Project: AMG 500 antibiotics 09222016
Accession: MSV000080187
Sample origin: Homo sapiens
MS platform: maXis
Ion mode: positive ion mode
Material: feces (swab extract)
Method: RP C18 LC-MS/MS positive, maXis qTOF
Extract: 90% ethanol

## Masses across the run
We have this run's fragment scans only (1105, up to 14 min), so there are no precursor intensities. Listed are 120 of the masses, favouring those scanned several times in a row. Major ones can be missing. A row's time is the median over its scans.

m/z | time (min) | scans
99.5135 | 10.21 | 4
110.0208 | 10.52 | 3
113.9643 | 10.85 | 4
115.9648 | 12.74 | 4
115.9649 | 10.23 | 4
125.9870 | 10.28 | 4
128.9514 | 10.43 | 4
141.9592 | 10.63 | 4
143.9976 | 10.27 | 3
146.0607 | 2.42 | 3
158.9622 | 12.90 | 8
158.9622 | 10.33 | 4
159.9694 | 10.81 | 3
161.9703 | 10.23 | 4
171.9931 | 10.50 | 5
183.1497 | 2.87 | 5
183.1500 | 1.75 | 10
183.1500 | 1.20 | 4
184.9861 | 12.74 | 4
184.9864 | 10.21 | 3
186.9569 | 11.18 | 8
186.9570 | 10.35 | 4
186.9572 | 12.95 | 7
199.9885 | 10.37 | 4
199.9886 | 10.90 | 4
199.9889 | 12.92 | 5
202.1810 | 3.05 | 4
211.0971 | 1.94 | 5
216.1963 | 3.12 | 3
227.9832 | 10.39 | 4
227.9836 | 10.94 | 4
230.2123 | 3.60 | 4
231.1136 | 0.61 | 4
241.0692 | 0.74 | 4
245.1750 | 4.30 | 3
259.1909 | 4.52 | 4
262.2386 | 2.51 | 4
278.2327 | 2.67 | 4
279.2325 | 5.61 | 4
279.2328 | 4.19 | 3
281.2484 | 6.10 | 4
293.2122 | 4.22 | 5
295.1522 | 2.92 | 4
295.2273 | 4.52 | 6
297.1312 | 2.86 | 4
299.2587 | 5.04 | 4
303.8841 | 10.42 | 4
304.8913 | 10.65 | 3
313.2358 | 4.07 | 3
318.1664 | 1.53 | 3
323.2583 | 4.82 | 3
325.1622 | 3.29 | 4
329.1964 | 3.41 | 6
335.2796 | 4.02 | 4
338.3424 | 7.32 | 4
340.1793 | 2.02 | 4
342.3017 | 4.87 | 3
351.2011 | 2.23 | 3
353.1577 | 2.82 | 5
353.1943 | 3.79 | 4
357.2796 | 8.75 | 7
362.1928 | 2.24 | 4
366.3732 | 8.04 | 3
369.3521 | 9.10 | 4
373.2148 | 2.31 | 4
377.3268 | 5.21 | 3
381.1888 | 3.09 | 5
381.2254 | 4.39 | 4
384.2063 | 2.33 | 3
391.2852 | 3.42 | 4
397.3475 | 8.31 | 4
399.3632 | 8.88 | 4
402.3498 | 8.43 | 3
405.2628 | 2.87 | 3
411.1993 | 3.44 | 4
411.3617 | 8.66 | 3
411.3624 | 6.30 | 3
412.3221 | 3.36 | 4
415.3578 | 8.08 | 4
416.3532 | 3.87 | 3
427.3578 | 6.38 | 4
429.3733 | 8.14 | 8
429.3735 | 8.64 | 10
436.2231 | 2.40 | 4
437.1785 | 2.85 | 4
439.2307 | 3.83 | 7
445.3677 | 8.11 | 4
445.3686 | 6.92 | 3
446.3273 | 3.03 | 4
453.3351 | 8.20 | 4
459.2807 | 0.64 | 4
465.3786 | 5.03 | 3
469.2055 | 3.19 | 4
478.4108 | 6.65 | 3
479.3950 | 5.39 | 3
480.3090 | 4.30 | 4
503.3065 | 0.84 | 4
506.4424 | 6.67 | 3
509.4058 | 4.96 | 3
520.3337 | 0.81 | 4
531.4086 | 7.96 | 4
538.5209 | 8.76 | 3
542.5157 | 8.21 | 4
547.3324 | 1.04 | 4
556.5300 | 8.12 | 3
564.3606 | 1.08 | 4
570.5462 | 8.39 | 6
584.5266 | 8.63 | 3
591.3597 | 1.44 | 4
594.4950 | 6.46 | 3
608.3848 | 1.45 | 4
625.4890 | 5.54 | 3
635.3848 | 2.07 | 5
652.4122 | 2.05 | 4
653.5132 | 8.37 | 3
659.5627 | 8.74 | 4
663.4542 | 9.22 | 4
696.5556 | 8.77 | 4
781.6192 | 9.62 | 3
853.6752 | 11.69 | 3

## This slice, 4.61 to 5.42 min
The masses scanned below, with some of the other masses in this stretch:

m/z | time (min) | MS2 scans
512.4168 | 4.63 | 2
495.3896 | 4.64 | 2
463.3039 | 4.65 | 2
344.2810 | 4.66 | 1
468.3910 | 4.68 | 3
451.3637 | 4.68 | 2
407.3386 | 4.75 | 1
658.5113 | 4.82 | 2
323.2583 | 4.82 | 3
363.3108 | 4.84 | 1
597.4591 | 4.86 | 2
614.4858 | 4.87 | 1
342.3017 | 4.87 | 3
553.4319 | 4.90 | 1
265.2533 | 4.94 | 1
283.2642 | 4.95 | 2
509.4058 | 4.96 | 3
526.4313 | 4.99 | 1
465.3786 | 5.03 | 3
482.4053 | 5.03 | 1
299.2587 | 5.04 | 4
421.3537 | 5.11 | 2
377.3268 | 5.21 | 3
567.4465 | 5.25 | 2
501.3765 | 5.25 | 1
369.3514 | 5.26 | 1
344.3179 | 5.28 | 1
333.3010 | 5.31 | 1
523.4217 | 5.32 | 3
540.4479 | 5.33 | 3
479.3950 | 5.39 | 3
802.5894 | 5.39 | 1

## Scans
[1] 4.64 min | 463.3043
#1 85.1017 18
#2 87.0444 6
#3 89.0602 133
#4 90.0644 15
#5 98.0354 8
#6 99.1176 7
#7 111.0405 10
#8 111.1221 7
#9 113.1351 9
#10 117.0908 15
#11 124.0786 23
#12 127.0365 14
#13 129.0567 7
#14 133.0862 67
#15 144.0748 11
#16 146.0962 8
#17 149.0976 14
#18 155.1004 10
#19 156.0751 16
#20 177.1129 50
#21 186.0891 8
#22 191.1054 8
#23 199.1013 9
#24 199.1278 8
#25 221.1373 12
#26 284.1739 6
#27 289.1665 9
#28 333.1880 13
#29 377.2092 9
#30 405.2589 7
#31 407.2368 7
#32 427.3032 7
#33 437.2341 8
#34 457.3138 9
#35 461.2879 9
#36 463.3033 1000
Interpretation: Likely formula C25H44O6 ([M+Na]+, ion C25H44NaO6+). Another ion of the same compound would help confirm this.
Peak assignments:
  85.1017: C6H13+
  87.0444: C4H7O2+
  99.1176: C7H15+
  117.0908: C6H13O2+
  127.0365: C4H8NaO3+
  149.0976: C10H13O+
  191.1054: C10H16NaO2+
  289.1665: C14H25O6+
  463.3033: precursor

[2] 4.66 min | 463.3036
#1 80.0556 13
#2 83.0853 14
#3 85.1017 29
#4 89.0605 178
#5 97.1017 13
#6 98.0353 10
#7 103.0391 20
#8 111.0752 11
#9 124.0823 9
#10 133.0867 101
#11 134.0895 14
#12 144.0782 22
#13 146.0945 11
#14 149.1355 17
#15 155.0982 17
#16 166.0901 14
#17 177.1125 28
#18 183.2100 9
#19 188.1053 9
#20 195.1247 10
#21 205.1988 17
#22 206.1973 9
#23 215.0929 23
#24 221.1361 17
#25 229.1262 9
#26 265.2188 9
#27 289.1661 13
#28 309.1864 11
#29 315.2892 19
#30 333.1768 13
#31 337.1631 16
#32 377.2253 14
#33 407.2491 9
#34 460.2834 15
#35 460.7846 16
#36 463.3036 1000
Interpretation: Likely formula C25H44O6 ([M+Na]+, ion C25H44NaO6+). Another ion of the same compound would help confirm this.
Peak assignments:
  83.0853: C6H11+
  85.1017: C6H13+
  97.1017: C7H13+
  103.0391: C4H7O3+
  195.1247: C8H19O5+
  215.0929: C10H15O5+
  265.2188: C17H29O2+
  289.1661: C14H25O6+
  337.1631: C16H26NaO6+
  463.3036: precursor

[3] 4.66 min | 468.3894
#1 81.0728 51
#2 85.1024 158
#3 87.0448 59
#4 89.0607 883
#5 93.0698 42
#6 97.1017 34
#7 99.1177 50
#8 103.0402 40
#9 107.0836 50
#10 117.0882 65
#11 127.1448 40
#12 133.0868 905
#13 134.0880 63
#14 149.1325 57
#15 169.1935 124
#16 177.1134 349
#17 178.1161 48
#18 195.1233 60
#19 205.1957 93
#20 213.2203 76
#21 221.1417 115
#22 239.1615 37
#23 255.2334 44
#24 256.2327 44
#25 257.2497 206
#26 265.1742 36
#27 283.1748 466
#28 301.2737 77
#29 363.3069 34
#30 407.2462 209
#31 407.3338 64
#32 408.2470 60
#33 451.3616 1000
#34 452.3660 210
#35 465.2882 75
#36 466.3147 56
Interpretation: Ion formula probably C24H54NO7+. A better scan would help confirm this.
Ranked candidates for C24H50O7 [M+NH4]+:
  24% Hexaethylene glycol monododecyl ether, CCCCCCCCCCCCOCCOCCOCCOCCOCCOCCO
  76% other
Peak assignments:
  85.1024: C6H13+
  87.0448: C4H7O2+
  93.0698: C7H9+
  99.1177: C7H15+
  103.0402: C4H7O3+
  149.1325: C11H17+
  195.1233: C8H19O5+
  205.1957: C15H25+
  255.2334: C16H31O2+
  257.2497: C16H33O2+

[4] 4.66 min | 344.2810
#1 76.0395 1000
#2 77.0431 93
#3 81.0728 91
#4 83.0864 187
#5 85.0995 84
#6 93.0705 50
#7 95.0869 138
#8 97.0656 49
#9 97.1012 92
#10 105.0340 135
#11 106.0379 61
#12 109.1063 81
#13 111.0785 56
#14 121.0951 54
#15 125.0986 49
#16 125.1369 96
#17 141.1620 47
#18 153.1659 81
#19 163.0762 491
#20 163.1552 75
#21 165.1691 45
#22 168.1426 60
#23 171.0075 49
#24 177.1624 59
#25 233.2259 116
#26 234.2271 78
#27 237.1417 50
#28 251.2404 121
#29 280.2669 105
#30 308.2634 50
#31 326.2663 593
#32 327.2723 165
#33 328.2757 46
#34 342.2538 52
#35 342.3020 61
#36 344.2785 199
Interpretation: Ion formula C19H38NO4+; adduct and structure open. A better scan would help confirm this.
Peak assignments:
  76.0395: C2H6NO2+
  83.0864: C6H11+
  93.0705: C7H9+
  95.0869: C7H11+
  97.0656: C6H9O+
  97.1012: C7H13+
  105.0340: C7H5O+
  163.0762: C10H11O2+
  344.2785: precursor

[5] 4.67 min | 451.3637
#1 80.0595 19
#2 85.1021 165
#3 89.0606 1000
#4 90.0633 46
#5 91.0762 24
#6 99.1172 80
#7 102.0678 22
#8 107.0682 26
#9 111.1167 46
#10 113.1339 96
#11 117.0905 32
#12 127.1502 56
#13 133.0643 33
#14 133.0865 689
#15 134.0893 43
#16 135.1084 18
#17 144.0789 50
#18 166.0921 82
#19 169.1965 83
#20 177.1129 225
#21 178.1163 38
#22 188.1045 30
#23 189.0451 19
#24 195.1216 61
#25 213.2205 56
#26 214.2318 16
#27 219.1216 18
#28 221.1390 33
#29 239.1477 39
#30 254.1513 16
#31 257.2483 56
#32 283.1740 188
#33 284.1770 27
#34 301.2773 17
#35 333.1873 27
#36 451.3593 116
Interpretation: Tentatively Hexaethylene glycol monododecyl ether, CCCCCCCCCCCCOCCOCCOCCOCCOCCOCCO or a related isomer (C24H50O7, [M+H]+). Likely class: Organooxygen compounds.
Peak assignments:
  85.1021: C6H13+
  99.1172: C7H15+
  111.1167: C8H15+
  113.1339: C8H17+
  169.1965: C12H25+
  257.2483: C16H33O2+

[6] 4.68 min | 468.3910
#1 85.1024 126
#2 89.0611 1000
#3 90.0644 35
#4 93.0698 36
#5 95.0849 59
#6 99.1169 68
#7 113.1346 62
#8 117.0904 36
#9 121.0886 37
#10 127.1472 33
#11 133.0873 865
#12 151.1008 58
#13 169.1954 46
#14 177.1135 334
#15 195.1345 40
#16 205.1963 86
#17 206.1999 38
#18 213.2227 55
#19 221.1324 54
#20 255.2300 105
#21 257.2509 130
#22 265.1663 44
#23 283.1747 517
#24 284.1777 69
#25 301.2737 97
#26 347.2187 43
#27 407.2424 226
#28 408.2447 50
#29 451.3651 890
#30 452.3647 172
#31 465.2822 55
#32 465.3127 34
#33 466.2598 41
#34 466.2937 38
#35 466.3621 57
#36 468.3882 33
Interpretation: Appears at about the same time as scan 5, and together they fit one molecule, C24H50O7, as [M+H]+ there and [M+NH4]+ here. The ion is then C24H54NO7+.
Ranked candidates for C24H50O7 [M+NH4]+:
  24% Hexaethylene glycol monododecyl ether, CCCCCCCCCCCCOCCOCCOCCOCCOCCOCCO
  76% other
Peak assignments:
  85.1024: C6H13+
  99.1169: C7H15+
  169.1954: C12H25+
  205.1963: C15H25+
  213.2227: C14H29O+
  451.3651: C24H51O7+ loss of NH3
  468.3882: precursor

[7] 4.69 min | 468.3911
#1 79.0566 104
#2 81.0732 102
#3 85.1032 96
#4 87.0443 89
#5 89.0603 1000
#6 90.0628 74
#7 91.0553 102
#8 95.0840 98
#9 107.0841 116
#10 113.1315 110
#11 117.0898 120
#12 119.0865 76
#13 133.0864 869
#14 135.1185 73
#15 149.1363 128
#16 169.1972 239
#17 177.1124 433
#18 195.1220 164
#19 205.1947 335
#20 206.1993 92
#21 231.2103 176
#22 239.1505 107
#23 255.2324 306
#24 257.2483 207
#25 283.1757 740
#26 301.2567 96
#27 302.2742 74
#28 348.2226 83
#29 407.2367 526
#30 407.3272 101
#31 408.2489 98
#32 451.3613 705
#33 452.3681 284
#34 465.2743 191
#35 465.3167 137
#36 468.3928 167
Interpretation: Appears at about the same time as scan 5, and the two masses fit one molecule, C24H50O7, as [M+H]+ there and [M+NH4]+ here. That would make the ion C24H54NO7+.
Ranked candidates for C24H50O7 [M+NH4]+:
  37% Hexaethylene glycol monododecyl ether, CCCCCCCCCCCCOCCOCCOCCOCCOCCOCCO
  63% other
Peak assignments:
  87.0443: C4H7O2+
  91.0553: C7H7+
  119.0865: C9H11+
  135.1185: C10H15+
  239.1505: C10H23O6+
  255.2324: C16H31O2+
  257.2483: C16H33O2+
  283.1757: C12H27O7+
  468.3928: precursor

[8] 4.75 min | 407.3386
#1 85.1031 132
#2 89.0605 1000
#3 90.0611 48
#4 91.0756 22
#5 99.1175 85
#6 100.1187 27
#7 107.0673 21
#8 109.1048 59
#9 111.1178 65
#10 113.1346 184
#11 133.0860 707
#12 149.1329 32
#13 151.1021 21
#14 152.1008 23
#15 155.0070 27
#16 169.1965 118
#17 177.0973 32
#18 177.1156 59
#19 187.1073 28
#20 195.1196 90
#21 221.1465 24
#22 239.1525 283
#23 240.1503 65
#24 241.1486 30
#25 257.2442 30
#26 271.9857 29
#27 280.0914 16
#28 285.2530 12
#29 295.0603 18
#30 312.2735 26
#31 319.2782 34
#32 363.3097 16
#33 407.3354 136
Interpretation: Ion formula probably C22H47O6+. A better scan would help confirm this.
Ranked candidates for C22H46O6 [M+H]+:
  23% Laureth-5, CCCCCCCCCCCCOCCOCCOCCOCCOCCO
  3% CCCCCCCCC(C)CCOCCOCCOCCOCCOCCO
  74% other
Peak assignments:
  99.1175: C7H15+
  111.1178: C8H15+
  169.1965: C12H25+
  407.3354: precursor

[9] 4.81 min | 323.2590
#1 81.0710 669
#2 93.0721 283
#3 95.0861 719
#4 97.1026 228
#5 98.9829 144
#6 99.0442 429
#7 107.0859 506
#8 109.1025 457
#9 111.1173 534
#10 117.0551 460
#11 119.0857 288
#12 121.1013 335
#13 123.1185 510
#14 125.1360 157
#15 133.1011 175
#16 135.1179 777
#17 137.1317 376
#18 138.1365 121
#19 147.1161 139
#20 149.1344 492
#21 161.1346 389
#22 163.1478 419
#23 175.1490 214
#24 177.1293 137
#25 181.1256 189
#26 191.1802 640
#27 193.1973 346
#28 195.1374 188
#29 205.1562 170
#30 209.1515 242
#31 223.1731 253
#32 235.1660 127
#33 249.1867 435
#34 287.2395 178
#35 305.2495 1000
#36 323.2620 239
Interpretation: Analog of FA 20:4; mass difference +18.0106, +H2O. That gives C20H35O3+. The formula is firmer than the structure.
Peak assignments:
  81.0710: C6H9+
  95.0861: C7H11+
  97.1026: C7H13+
  99.0442: C5H7O2+
  107.0859: C8H11+
  109.1025: C8H13+
  111.1173: C8H15+
  119.0857: C9H11+
  121.1013: C9H13+
  133.1011: C10H13+
  135.1179: C10H15+
  175.1490: C13H19+
  177.1293: C12H17O+
  191.1802: C14H23+
  249.1867: C16H25O2+ loss of C4H10O
  287.2395: C20H31O+ loss of 2 H2O
  305.2495: C20H33O2+ loss of H2O
  323.2620: precursor

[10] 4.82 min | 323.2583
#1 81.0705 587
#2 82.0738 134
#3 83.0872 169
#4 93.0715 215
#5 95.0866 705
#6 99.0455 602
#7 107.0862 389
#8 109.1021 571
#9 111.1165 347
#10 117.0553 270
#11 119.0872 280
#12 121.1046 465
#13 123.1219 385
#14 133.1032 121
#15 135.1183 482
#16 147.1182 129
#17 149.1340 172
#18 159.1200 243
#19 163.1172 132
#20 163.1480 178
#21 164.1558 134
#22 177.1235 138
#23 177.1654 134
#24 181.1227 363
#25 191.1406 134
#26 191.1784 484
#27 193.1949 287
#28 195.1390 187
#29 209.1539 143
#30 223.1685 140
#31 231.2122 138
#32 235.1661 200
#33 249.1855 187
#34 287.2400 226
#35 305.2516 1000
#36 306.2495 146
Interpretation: Ion formula C20H35O3+; adduct and structure open. A better scan would help confirm this.
Peak assignments:
  81.0705: C6H9+
  95.0866: C7H11+
  99.0455: C5H7O2+
  107.0862: C8H11+
  109.1021: C8H13+
  111.1165: C8H15+
  117.0553: C5H9O3+
  135.1183: C10H15+
  147.1182: C11H15+
  149.1340: C11H17+
  163.1480: C12H19+
  177.1654: C13H21+
  181.1227: C11H17O2+
  195.1390: C12H19O2+
  209.1539: C13H21O2+
  231.2122: C17H27+ loss of C3H8O3
  249.1855: C16H25O2+ loss of C4H10O

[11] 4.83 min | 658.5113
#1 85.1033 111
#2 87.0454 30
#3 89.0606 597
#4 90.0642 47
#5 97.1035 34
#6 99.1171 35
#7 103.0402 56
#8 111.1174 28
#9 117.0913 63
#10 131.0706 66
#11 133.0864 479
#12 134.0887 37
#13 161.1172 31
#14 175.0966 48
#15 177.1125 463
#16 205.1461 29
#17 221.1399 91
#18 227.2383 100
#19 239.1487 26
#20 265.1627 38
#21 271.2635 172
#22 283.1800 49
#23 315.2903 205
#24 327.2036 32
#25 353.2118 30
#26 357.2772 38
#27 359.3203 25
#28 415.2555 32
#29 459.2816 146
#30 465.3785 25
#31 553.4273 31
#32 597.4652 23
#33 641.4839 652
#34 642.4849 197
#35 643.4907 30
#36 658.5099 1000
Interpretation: Ion formula C33H72NO11+; adduct and structure open. Likely class: Organooxygen compounds.
Peak assignments:
  87.0454: C4H7O2+
  89.0606: C4H9O2+
  99.1171: C7H15+
  103.0402: C4H7O3+
  111.1174: C8H15+
  117.0913: C6H13O2+
  131.0706: C6H11O3+
  133.0864: C6H13O3+
  161.1172: C8H17O3+
  175.0966: C8H15O4+
  177.1125: C8H17O4+
  221.1399: C10H21O5+
  227.2383: C15H31O+
  271.2635: C17H35O2+
  315.2903: C19H39O3+
  327.2036: C14H31O8+
  415.2555: C18H39O10+
  459.2816: C20H43O11+
  641.4839: C33H69O11+ loss of NH3
  658.5099: precursor

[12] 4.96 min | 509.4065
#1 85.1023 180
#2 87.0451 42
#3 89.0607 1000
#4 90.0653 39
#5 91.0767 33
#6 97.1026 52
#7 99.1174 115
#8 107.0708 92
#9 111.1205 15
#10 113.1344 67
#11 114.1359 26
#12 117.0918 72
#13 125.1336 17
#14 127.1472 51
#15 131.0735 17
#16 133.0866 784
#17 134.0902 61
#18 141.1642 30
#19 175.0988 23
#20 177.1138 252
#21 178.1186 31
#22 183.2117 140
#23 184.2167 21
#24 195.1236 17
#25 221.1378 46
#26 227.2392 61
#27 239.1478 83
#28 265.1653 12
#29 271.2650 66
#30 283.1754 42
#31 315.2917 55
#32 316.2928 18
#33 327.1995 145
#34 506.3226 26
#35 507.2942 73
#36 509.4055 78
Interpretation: Likely formula C27H56O8 ([M+H]+, ion C27H57O8+). Likely class: Organooxygen compounds.
Ranked candidates for C27H56O8 [M+H]+:
  13% CCCCCCCCCCCCCOCCOCCOCCOCCOCCOCCOCCO
  9% CC(C)CCCCCCCCCCOCCOCCOCCOCCOCCOCCOCCO
  78% other
Peak assignments:
  85.1023: C6H13+
  87.0451: C4H7O2+
  97.1026: C7H13+
  99.1174: C7H15+
  107.0708: C4H11O3+
  117.0918: C6H13O2+
  183.2117: C13H27+
  227.2392: C15H31O+
  271.2650: C17H35O2+
  283.1754: C12H27O7+
  315.2917: C19H39O3+
  509.4055: precursor

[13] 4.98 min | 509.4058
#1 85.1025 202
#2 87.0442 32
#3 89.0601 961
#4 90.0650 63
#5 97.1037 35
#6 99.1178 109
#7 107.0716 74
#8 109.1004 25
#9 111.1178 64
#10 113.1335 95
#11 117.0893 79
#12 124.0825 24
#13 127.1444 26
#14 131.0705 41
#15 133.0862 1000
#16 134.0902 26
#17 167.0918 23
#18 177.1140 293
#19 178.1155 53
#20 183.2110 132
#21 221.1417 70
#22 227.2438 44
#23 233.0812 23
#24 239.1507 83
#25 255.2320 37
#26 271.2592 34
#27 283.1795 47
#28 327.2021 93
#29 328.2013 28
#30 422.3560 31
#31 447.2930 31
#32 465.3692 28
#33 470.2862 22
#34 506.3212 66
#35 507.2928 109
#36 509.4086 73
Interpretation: Likely formula C27H56O8 ([M+H]+, ion C27H57O8+). Likely class: Organooxygen compounds.
Ranked candidates for C27H56O8 [M+H]+:
  13% CCCCCCCCCCCCCOCCOCCOCCOCCOCCOCCOCCO
  9% CC(C)CCCCCCCCCCOCCOCCOCCOCCOCCOCCOCCO
  78% other
Peak assignments:
  85.1025: C6H13+
  99.1178: C7H15+
  107.0716: C4H11O3+
  111.1178: C8H15+
  113.1335: C8H17+
  131.0705: C6H11O3+
  183.2110: C13H27+
  239.1507: C10H23O6+
  327.2021: C14H31O8+
  509.4086: precursor

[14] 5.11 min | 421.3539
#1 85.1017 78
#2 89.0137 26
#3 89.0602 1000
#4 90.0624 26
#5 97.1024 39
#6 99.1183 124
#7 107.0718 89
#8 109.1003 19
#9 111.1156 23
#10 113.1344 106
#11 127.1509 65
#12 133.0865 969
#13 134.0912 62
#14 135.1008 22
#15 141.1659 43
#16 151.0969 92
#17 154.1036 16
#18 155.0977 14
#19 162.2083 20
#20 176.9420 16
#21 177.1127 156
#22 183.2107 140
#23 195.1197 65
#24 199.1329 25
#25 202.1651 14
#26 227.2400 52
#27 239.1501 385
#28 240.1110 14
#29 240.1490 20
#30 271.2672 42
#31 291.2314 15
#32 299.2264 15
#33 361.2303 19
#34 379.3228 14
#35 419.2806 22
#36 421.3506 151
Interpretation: Likely formula C23H48O6 ([M+H]+, ion C23H49O6+). Likely class: Organooxygen compounds.
Ranked candidates for C23H48O6 [M+H]+:
  46% 2-[2-[2-[2-(2-tridecoxyethoxy)ethoxy]ethoxy]ethoxy]ethanol, CCCCCCCCCCCCCOCCOCCOCCOCCOCCO
  4% CC(C)CC(C)CC(C)CC(C)COCCOCCOCCOCCOCCO
  3% CC(C)CC(C)CCCC(C)CCOCCOCCOCCOCCOCCO
  47% other
Peak assignments:
  85.1017: C6H13+
  99.1183: C7H15+
  107.0718: C4H11O3+
  151.0969: C6H15O4+
  183.2107: C13H27+
  239.1501: C10H23O6+
  421.3506: precursor

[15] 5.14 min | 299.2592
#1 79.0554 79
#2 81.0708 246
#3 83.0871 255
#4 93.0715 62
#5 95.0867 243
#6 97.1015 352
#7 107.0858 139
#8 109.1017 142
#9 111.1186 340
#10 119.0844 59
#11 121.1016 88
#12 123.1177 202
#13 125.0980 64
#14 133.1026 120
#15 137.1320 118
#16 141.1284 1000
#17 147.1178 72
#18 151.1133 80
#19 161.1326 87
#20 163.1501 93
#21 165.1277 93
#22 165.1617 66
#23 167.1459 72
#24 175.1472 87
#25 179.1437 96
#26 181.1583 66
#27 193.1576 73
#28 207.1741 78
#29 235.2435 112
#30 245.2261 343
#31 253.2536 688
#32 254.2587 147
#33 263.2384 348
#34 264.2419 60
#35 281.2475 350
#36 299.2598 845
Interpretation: Ion formula C18H35O3+; adduct and structure open. Likely class: Fatty Acyls.
Peak assignments:
  79.0554: C6H7+
  81.0708: C6H9+
  95.0867: C7H11+
  97.1015: C7H13+
  107.0858: C8H11+
  109.1017: C8H13+
  121.1016: C9H13+
  123.1177: C9H15+
  133.1026: C10H13+
  141.1284: C9H17O+
  147.1178: C11H15+
  151.1133: C10H15O+
  161.1326: C12H17+
  235.2435: C17H31+ loss of CH2O2 + H2O
  253.2536: C17H33O+ loss of CH2O2
  263.2384: C18H31O+ loss of 2 H2O
  299.2598: precursor

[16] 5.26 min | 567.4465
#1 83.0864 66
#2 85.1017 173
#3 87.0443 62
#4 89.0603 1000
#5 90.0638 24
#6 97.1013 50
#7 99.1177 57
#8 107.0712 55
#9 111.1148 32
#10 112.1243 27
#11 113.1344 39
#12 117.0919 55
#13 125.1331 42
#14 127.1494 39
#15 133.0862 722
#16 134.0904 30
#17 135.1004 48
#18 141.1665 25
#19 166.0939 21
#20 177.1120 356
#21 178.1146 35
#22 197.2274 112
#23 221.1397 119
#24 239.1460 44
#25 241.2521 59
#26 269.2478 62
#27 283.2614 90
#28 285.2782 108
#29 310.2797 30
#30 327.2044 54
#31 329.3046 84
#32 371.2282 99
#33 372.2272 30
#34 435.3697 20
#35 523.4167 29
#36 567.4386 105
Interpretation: Likely formula C30H62O9 ([M+H]+, ion C30H63O9+). Likely class: Organooxygen compounds.
Ranked candidates for C30H62O9 [M+H]+:
  49% CCCCCCCCCCCCCCOCCOCCOCCOCCOCCOCCOCCOCCO
  51% other
Peak assignments:
  83.0864: C6H11+
  85.1017: C6H13+
  87.0443: C4H7O2+
  89.0603: C4H9O2+
  97.1013: C7H13+
  99.1177: C7H15+
  107.0712: C4H11O3+
  117.0919: C6H13O2+
  125.1331: C9H17+
  133.0862: C6H13O3+
  197.2274: C14H29+
  221.1397: C10H21O5+
  269.2478: C17H33O2+
  327.2044: C14H31O8+
  371.2282: C16H35O9+

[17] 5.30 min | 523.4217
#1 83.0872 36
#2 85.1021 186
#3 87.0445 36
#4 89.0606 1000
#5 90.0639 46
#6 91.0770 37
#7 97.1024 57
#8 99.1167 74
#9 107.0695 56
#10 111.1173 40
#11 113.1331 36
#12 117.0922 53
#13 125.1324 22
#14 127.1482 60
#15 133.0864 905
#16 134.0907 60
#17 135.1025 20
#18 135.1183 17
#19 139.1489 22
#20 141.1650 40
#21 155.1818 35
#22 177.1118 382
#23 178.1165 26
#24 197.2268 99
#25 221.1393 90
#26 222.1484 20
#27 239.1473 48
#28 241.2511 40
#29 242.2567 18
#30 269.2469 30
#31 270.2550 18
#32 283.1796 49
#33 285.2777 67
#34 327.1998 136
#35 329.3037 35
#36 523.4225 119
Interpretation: Likely formula C28H58O8 ([M+H]+, ion C28H59O8+). Likely class: Organooxygen compounds.
Ranked candidates for C28H58O8 [M+H]+:
  45% CCCCCCCCCCCCCCOCCOCCOCCOCCOCCOCCOCCO
  55% other
Peak assignments:
  85.1021: C6H13+
  97.1024: C7H13+
  99.1167: C7H15+
  111.1173: C8H15+
  117.0922: C6H13O2+
  127.1482: C9H19+
  141.1650: C10H21+
  197.2268: C14H29+
  523.4225: precursor

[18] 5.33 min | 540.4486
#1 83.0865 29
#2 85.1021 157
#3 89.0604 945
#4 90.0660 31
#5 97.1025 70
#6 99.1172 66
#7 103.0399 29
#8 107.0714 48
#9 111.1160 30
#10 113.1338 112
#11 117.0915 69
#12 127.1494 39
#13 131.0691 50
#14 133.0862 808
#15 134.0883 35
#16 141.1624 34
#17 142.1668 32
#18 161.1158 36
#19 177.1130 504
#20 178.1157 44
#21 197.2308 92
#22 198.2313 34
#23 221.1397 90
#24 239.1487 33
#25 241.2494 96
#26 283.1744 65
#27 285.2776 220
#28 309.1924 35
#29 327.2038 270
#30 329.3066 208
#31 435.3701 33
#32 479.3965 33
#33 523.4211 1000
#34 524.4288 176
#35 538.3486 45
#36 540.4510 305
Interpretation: Comes out with scan 17, and the two masses fit one molecule, C28H58O8, as [M+H]+ there and [M+NH4]+ here. Tentatively CCCCCCCCCCCCCCOCCOCCOCCOCCOCCOCCOCCO or a related isomer (C28H58O8, [M+NH4]+). Likely class: Organooxygen compounds.
Peak assignments:
  85.1021: C6H13+
  97.1025: C7H13+
  99.1172: C7H15+
  107.0714: C4H11O3+
  113.1338: C8H17+
  117.0915: C6H13O2+
  327.2038: C14H31O8+
  523.4211: C28H59O8+ loss of NH3
  540.4510: precursor

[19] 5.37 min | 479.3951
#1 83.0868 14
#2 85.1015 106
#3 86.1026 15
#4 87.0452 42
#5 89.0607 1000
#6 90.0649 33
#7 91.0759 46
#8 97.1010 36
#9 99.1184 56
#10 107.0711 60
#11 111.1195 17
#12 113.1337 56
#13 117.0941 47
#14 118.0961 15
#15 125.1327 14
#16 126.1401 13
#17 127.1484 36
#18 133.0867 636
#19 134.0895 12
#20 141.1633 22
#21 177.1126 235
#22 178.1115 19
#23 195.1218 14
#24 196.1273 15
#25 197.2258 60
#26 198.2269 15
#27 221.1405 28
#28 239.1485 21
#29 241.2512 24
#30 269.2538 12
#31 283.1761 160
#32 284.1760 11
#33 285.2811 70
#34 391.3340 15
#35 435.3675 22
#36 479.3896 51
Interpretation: Likely formula C26H54O7 ([M+H]+, ion C26H55O7+). Likely class: Organooxygen compounds.
Ranked candidates for C26H54O7 [M+H]+:
  47% 3,6,9,12,15,18-Hexaoxadotriacontan-1-ol, CCCCCCCCCCCCCCOCCOCCOCCOCCOCCOCCO
  53% other
Peak assignments:
  85.1015: C6H13+
  87.0452: C4H7O2+
  91.0759: C4H11O2+
  107.0711: C4H11O3+
  113.1337: C8H17+
  283.1761: C12H27O7+
  285.2811: C18H37O2+

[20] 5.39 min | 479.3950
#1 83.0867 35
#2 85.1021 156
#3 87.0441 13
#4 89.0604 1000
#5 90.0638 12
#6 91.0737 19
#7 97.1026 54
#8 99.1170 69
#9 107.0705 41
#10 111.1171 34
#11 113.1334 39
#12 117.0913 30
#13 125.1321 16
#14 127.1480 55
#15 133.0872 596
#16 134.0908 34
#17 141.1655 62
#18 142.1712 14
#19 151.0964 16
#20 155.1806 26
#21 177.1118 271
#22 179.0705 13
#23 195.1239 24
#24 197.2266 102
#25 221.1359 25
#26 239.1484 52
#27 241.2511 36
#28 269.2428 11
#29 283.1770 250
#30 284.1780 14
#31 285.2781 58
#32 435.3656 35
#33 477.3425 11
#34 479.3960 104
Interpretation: Likely formula C26H54O7 ([M+H]+, ion C26H55O7+). Likely class: Organooxygen compounds.
Ranked candidates for C26H54O7 [M+H]+:
  47% 3,6,9,12,15,18-Hexaoxadotriacontan-1-ol, CCCCCCCCCCCCCCOCCOCCOCCOCCOCCOCCO
  53% other
Peak assignments:
  85.1021: C6H13+
  97.1026: C7H13+
  99.1170: C7H15+
  107.0705: C4H11O3+
  127.1480: C9H19+
  141.1655: C10H21+
  197.2266: C14H29+
  283.1770: C12H27O7+
  479.3960: precursor

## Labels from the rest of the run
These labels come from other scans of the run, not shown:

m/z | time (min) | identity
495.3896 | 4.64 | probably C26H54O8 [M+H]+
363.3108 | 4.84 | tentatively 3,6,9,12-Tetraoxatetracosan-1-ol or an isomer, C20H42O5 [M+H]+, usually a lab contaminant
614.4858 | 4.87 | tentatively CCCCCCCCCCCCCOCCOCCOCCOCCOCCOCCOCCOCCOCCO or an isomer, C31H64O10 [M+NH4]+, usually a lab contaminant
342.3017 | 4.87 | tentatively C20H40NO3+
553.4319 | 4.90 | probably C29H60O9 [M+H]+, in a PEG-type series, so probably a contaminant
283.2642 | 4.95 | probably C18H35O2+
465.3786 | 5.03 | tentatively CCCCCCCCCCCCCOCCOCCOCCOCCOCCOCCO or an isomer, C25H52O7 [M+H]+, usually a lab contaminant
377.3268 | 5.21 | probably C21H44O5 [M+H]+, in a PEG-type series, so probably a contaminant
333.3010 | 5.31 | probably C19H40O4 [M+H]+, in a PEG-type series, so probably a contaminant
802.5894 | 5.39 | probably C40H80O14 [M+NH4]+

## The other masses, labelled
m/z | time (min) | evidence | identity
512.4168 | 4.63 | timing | probably [M+NH4]+ of the molecule that gives 495.3896 (C26H54O8)
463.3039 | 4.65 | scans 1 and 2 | probably C25H44O6 [M+Na]+
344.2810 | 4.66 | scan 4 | probably C19H38NO4+
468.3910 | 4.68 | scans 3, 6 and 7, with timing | probably [M+NH4]+ of the molecule that gives 451.3637 (tentatively Hexaethylene glycol monododecyl ether or an isomer), usually a lab contaminant
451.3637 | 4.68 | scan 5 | tentatively Hexaethylene glycol monododecyl ether or an isomer, C24H50O7 [M+H]+, usually a lab contaminant
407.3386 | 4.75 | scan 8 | tentatively C22H47O6+
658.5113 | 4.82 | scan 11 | C33H72NO11+
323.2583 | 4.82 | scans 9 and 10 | C20H35O3+
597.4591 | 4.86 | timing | probably [M+H]+ of the molecule that gives 614.4858 (tentatively CCCCCCCCCCCCCOCCOCCOCCOCCOCCOCCOCCOCCOCCO or an isomer), usually a lab contaminant
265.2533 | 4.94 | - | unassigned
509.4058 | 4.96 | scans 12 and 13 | probably C27H56O8 [M+H]+, in a PEG-type series, so probably a contaminant
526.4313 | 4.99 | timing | probably [M+NH4]+ of the molecule that gives 509.4058 (C27H56O8), in a PEG-type series, so probably a contaminant
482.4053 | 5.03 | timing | probably [M+NH4]+ of the molecule that gives 465.3786 (tentatively CCCCCCCCCCCCCOCCOCCOCCOCCOCCOCCO or an isomer), usually a lab contaminant
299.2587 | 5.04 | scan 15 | C18H35O3+
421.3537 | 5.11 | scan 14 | probably C23H48O6 [M+H]+, in a PEG-type series, so probably a contaminant
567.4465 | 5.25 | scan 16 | probably C30H62O9 [M+H]+
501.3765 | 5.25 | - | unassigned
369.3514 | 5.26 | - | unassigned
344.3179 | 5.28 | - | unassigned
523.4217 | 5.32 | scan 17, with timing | probably [M+H]+ of the molecule that gives 540.4479 (tentatively CCCCCCCCCCCCCCOCCOCCOCCOCCOCCOCCOCCO or an isomer), usually a lab contaminant
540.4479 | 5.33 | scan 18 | tentatively CCCCCCCCCCCCCCOCCOCCOCCOCCOCCOCCOCCO or an isomer, C28H58O8 [M+NH4]+, usually a lab contaminant
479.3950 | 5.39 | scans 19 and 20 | probably C26H54O7 [M+H]+

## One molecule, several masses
- At 4.64 min, 2 masses probably come from one molecule, C26H54O8: 495.3896 [M+H]+ and 512.4168 [M+NH4]+.
- At 4.68 min, 2 masses probably come from one molecule, tentatively Hexaethylene glycol monododecyl ether or an isomer (C24H50O7), usually a lab contaminant: 451.3637 [M+H]+ and 468.3910 [M+NH4]+.
- At 4.87 min, 2 masses probably come from one molecule, tentatively CCCCCCCCCCCCCOCCOCCOCCOCCOCCOCCOCCOCCOCCO or an isomer (C31H64O10), usually a lab contaminant: 614.4858 [M+NH4]+ and 597.4591 [M+H]+.
- At 4.96 min, 2 masses probably come from one molecule, C27H56O8, in a PEG-type series, so probably a contaminant: 509.4058 [M+H]+ and 526.4313 [M+NH4]+.
- At 5.03 min, 2 masses probably come from one molecule, tentatively CCCCCCCCCCCCCOCCOCCOCCOCCOCCOCCO or an isomer (C25H52O7), usually a lab contaminant: 465.3786 [M+H]+ and 482.4053 [M+NH4]+.
- At 5.33 min, 2 masses probably come from one molecule, tentatively CCCCCCCCCCCCCCOCCOCCOCCOCCOCCOCCOCCO or an isomer (C28H58O8), usually a lab contaminant: 540.4479 [M+NH4]+ and 523.4217 [M+H]+.